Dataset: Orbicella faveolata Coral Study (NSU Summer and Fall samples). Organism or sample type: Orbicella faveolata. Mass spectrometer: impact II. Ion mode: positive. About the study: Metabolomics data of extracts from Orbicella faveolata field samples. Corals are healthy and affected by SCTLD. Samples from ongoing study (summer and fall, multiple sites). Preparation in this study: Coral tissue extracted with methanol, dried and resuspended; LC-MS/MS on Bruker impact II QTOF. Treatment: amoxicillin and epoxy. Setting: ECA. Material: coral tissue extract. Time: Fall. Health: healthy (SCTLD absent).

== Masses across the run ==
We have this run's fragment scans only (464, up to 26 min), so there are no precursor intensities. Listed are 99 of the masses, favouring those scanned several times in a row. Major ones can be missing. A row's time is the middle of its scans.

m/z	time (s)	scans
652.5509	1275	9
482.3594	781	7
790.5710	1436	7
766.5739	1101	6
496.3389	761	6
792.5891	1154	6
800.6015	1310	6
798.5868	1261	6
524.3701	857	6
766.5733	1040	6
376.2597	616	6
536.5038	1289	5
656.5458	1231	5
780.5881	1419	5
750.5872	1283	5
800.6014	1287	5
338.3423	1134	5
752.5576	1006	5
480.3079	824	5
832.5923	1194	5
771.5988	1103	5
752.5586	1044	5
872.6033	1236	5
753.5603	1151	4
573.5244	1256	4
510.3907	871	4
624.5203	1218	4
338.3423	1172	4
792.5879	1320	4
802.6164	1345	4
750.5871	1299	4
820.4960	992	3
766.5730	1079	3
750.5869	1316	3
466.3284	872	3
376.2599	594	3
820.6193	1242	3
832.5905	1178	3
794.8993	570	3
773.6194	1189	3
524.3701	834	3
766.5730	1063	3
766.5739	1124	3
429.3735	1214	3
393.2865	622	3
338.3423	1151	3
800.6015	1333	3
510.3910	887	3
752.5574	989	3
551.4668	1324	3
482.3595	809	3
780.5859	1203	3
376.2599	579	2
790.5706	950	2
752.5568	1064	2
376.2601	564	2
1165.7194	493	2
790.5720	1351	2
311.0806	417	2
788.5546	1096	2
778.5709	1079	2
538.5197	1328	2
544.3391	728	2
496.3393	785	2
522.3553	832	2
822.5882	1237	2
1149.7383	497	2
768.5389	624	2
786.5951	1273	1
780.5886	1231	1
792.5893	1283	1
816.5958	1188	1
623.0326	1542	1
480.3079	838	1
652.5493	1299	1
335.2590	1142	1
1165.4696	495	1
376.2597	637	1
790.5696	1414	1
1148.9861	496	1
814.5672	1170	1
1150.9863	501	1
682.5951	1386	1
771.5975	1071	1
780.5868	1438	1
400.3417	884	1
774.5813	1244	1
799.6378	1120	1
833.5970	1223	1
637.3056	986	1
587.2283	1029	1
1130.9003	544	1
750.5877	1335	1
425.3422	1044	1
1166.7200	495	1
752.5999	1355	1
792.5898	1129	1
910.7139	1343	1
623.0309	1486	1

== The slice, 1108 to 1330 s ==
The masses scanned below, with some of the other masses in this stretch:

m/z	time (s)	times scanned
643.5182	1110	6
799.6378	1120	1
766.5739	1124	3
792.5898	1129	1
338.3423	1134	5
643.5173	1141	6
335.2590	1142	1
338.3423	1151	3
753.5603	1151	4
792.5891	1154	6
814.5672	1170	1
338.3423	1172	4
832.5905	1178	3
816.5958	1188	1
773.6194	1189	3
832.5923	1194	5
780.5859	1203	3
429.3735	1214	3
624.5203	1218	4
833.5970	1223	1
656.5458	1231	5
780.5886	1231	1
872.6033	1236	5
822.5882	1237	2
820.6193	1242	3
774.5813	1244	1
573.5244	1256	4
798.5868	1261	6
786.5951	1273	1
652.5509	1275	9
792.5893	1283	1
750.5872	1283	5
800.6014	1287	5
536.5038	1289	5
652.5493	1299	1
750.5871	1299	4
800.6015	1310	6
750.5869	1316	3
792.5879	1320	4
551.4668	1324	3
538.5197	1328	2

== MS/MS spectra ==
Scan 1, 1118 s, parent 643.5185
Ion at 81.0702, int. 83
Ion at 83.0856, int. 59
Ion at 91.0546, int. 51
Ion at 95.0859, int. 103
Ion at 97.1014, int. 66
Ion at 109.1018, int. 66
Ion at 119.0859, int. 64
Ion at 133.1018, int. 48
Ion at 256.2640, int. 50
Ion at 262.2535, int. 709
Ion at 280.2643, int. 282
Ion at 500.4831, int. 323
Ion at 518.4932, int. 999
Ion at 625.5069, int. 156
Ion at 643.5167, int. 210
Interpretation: Ion C36H72N2O5P+, likely [M+H]+ of C36H71N2O5P; structure open.
Ranked candidates for C36H71N2O5P [M+H]+: 57% CCCCCCCCCC=CCCC=CC(O)C(COP(=O)(O)CCN)NC(=O)CCCCCCCCCCCCCCC; 43% something else
Annotated peaks: 81.0702 C6H9+; 83.0856 C6H11+; 91.0546 C7H7+; 95.0859 C7H11+; 97.1014 C7H13+; 109.1018 C8H13+; 119.0859 C9H11+; 133.1018 C10H13+; 256.2640 C16H34NO+; 262.2535 C18H32N+; 280.2643 C18H34NO+; 500.4831 C34H62NO+; 518.4932 C34H64NO2+ loss of C2H8NO3P; 625.5069 C36H70N2O4P+ loss of H2O; 643.5167 C36H72N2O5P+ precursor

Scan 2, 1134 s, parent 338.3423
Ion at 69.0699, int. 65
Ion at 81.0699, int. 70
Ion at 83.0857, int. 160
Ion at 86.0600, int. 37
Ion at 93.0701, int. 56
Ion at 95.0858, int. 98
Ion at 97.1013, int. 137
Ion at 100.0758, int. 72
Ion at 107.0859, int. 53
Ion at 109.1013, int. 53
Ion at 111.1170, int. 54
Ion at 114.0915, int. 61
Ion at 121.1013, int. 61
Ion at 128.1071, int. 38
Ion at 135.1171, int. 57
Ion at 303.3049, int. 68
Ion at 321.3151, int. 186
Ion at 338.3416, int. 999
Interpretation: Ion C22H44NO+, likely [M+H]+ of C22H43NO; structure open. Class: Fatty Acyls.
Annotated peaks: 69.0699 C5H9+; 81.0699 C6H9+; 83.0857 C6H11+; 86.0600 C4H8NO+; 93.0701 C7H9+; 95.0858 C7H11+; 97.1013 C7H13+; 100.0758 C5H10NO+; 107.0859 C8H11+; 109.1013 C8H13+; 111.1170 C8H15+; 114.0915 C6H12NO+; 121.1013 C9H13+; 128.1071 C7H14NO+; 135.1171 C10H15+; 303.3049 C22H39+ loss of H2O + NH3; 321.3151 C22H41O+ loss of NH3; 338.3416 C22H44NO+ precursor

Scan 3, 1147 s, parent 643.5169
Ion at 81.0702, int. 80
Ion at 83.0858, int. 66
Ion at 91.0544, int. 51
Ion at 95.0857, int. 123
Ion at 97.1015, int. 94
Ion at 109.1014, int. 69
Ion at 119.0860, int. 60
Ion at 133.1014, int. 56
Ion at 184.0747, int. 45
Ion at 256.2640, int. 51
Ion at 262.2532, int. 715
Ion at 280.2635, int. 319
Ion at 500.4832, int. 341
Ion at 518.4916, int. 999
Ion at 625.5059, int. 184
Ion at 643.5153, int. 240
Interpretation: Ion C36H72N2O5P+, likely [M+H]+ of C36H71N2O5P; structure open.
Ranked candidates for C36H71N2O5P [M+H]+: 57% CCCCCCCCCC=CCCC=CC(O)C(COP(=O)(O)CCN)NC(=O)CCCCCCCCCCCCCCC; 43% something else
Annotated peaks: 81.0702 C6H9+; 83.0858 C6H11+; 91.0544 C7H7+; 95.0857 C7H11+; 97.1015 C7H13+; 109.1014 C8H13+; 119.0860 C9H11+; 133.1014 C10H13+; 256.2640 C16H34NO+; 262.2532 C18H32N+; 280.2635 C18H34NO+; 500.4832 C34H62NO+; 518.4916 C34H64NO2+ loss of C2H8NO3P; 625.5059 C36H70N2O4P+ loss of H2O; 643.5153 C36H72N2O5P+ precursor

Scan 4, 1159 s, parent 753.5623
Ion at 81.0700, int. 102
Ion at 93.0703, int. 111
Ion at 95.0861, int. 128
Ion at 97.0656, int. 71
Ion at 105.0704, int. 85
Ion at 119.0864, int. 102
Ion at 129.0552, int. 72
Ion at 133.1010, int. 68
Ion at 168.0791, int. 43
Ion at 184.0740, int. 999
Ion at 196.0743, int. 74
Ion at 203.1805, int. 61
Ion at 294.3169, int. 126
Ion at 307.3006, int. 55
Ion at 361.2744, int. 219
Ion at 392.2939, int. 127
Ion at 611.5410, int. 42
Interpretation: Composition C43H79NO7P+; not identified further. Class: Glycerophospholipids. What was isolated is the M+1 isotope of that ion.

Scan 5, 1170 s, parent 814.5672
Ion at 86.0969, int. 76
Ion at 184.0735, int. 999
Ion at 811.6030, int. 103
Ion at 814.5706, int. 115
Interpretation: Best ion formula, uncertain: C46H82NNaO7P+. This scan alone may not settle the call.
Annotated peaks: 86.0969 C5H12N+; 814.5706 C46H82NNaO7P+ precursor

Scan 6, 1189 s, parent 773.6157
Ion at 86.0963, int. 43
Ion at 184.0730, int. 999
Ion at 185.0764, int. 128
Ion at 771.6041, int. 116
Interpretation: Probably SM 38:2;O3, C43H85N2O7P, as [M+H]+.
Annotated peaks: 86.0963 C5H12N+

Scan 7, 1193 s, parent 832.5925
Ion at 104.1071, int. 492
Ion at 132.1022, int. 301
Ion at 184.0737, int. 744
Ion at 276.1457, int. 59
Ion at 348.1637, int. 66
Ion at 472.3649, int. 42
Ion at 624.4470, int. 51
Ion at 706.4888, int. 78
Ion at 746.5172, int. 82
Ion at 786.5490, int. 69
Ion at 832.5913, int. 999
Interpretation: Small ions: 132.1022 C6H14NO2+, 104.1071 C5H14NO+. Formula: undetermined. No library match.

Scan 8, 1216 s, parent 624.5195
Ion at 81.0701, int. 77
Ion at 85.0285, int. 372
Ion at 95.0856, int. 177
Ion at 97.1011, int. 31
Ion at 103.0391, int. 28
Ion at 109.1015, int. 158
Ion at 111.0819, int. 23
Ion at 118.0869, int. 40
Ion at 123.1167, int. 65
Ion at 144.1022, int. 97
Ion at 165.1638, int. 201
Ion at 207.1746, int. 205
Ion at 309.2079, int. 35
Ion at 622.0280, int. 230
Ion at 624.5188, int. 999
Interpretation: Small ions: 165.1638 C12H21+, 144.1022 C7H14NO2+, 123.1167 C9H15+, 118.0869 C5H12NO2+, 109.1015 C8H13+, 103.0391 C4H7O3+, 97.1011 C7H13+, 95.0856 C7H11+, 85.0285 C4H5O2+, 81.0701 C6H9+. Formula: undetermined. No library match.

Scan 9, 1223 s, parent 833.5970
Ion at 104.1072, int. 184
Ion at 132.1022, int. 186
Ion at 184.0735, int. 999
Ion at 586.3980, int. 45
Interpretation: A weak lead: PC 36:3;O2, C44H82NO10P, [M+NH4]+.
Annotated peaks: 104.1072 C5H14NO+; 132.1022 C6H14NO2+

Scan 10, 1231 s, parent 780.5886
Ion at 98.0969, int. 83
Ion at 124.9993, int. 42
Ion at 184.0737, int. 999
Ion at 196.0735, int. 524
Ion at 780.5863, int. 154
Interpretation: Best ion formula, uncertain: C45H83NO7P+.
Annotated peaks: 98.0969 C6H12N+; 124.9993 C2H6O4P+; 196.0735 C6H15NO4P+; 780.5863 C45H83NO7P+ precursor

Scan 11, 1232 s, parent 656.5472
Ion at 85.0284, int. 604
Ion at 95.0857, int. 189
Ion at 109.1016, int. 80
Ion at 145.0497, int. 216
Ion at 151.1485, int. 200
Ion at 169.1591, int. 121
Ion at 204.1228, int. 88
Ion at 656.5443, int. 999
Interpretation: Small ions: 169.1591 C11H21O+, 151.1485 C11H19+, 109.1016 C8H13+, 95.0857 C7H11+, 85.0284 C4H5O2+. Formula: undetermined. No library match.

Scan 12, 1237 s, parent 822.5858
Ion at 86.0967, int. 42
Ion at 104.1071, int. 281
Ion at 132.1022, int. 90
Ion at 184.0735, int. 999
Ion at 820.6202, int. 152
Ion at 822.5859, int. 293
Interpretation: Small ions: 132.1022 C6H14NO2+, 104.1071 C5H14NO+. Formula: undetermined. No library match.

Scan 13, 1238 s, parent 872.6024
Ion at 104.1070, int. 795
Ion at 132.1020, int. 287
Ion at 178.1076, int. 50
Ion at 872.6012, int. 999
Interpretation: Best ion formula, uncertain: C54H82NO8+.
Annotated peaks: 104.1070 C5H14NO+; 132.1020 C6H14NO2+; 178.1076 C7H16NO4+; 872.6012 C54H82NO8+ precursor

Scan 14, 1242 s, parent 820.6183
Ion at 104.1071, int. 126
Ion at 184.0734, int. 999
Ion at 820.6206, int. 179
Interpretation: Ion C48H87NO7P+, likely [M+H]+ of C48H86NO7P; structure open.
Annotated peaks: 104.1071 C5H14NO+; 820.6206 C48H87NO7P+ precursor

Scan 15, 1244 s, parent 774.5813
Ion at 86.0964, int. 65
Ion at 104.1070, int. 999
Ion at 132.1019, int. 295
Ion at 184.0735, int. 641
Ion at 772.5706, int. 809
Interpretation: Small ions: 104.1070 C5H14NO+, 86.0964 C5H12N+. Formula: undetermined. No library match.

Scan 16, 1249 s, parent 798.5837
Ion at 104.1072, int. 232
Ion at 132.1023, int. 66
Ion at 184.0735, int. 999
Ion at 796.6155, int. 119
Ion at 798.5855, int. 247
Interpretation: Small ions: 132.1023 C6H14NO2+, 104.1072 C5H14NO+. Formula: undetermined. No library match.

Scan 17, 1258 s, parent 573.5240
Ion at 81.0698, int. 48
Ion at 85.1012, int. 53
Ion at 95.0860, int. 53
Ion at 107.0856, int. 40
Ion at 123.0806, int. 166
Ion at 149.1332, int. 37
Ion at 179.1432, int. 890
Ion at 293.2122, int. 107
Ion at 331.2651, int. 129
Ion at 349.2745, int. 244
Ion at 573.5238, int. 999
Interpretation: Tentative formulas, best first: C38H69O3+ 0.85. Top candidate: [M+H]+ of C38H68O3. If C38H69O3+: fragment formulas: 349.2745 C22H37O3+, 293.2122 C18H29O3+, 179.1432 C12H19O+, 149.1332 C11H17+, 123.0806 C8H11O+, 107.0856 C8H11+, 95.0860 C7H11+, 85.1012 C6H13+, 81.0698 C6H9+. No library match.

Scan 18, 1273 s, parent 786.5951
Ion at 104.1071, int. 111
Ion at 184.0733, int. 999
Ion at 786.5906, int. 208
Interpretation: Best ion formula, uncertain: C44H85NO8P+. Another ion of the same compound would help confirm this.
Annotated peaks: 104.1071 C5H14NO+

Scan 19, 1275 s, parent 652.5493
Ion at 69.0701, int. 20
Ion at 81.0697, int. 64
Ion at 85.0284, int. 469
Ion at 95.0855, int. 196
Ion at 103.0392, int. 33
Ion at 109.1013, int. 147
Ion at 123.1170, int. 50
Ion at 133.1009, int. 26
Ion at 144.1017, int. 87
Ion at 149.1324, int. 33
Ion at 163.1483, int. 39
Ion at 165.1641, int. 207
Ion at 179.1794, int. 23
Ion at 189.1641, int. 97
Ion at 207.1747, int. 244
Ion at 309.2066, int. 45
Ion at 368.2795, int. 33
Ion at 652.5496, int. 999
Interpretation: Tentative formulas, best first: C39H74NO6+ 0.67. If C39H74NO6+: assigned product ions: 368.2795 C21H38NO4+, 309.2066 C18H29O4+, 207.1747 C14H23O+, 189.1641 C14H21+, 179.1794 C13H23+, 165.1641 C12H21+, 163.1483 C12H19+, 149.1324 C11H17+, 133.1009 C10H13+, 123.1170 C9H15+, 109.1013 C8H13+, 103.0392 C4H7O3+, 95.0855 C7H11+, 85.0284 C4H5O2+, 81.0697 C6H9+, 69.0701 C5H9+. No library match.

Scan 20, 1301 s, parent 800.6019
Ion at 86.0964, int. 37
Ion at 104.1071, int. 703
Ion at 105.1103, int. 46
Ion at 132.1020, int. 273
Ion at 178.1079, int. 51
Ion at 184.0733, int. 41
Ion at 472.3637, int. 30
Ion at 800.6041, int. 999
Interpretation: Best ion formula, uncertain: C48H82NO8+.
Annotated peaks: 86.0964 C5H12N+; 104.1071 C5H14NO+; 132.1020 C6H14NO2+; 178.1079 C7H16NO4+; 472.3637 C26H50NO6+; 800.6041 C48H82NO8+ precursor

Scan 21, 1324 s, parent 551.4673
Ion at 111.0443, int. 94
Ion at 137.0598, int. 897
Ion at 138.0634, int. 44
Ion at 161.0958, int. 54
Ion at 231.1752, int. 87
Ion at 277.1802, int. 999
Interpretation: Tentative formulas, best first: C34H63O5+ 0.85. If C34H63O5+: peaks explained: 277.1802 C17H25O3+, 231.1752 C16H23O+, 161.0958 C11H13O+, 137.0598 C8H9O2+, 111.0443 C6H7O2+. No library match.

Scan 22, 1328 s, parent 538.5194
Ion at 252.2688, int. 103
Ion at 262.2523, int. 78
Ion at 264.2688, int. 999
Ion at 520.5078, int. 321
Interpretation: Ion C34H68NO3+, likely [M+H]+ of C34H67NO3; structure open. Class: Sphingolipids.
Annotated peaks: 252.2688 C17H34N+; 262.2523 C18H32N+; 264.2688 C18H34N+; 520.5078 C34H66NO2+ loss of H2O

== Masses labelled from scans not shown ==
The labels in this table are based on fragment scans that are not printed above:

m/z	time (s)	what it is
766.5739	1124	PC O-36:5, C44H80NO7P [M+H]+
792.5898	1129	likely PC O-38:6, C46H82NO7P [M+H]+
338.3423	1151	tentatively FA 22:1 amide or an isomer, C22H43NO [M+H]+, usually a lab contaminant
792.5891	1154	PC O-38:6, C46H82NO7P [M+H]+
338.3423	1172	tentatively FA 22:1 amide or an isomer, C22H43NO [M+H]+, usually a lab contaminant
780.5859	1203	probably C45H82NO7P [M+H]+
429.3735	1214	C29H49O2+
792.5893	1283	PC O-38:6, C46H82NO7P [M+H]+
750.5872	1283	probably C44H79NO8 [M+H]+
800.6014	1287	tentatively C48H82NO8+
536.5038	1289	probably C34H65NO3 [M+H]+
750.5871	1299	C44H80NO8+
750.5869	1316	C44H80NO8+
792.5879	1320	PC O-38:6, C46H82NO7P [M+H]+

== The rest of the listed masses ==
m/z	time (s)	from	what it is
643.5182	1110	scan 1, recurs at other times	probably C36H71N2O5P [M+H]+ (perhaps background, or a peak's tail)
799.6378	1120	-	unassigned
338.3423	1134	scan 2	probably C22H43NO [M+H]+
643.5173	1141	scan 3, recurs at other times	probably C36H71N2O5P [M+H]+ (perhaps background, or a peak's tail)
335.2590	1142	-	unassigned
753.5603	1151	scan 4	perhaps an isotope peak of C43H79NO7P+
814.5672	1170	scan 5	tentatively C46H82NNaO7P+
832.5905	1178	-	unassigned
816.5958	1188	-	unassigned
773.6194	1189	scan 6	likely SM 38:2;O3, C43H85N2O7P [M+H]+
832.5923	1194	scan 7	unassigned
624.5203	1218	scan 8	unassigned
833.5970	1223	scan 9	tentatively PC 36:3;O2, C44H82NO10P [M+NH4]+
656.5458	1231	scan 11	unassigned
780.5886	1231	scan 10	tentatively C45H83NO7P+
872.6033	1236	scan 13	tentatively C54H82NO8+
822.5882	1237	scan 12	unassigned
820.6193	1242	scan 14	probably C48H86NO7P [M+H]+
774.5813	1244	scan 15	unassigned
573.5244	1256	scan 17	unassigned
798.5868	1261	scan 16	unassigned
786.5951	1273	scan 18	tentatively C44H85NO8P+
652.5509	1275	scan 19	unassigned
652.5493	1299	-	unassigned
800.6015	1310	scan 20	tentatively C48H82NO8+
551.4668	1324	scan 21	unassigned
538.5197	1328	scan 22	probably C34H67NO3 [M+H]+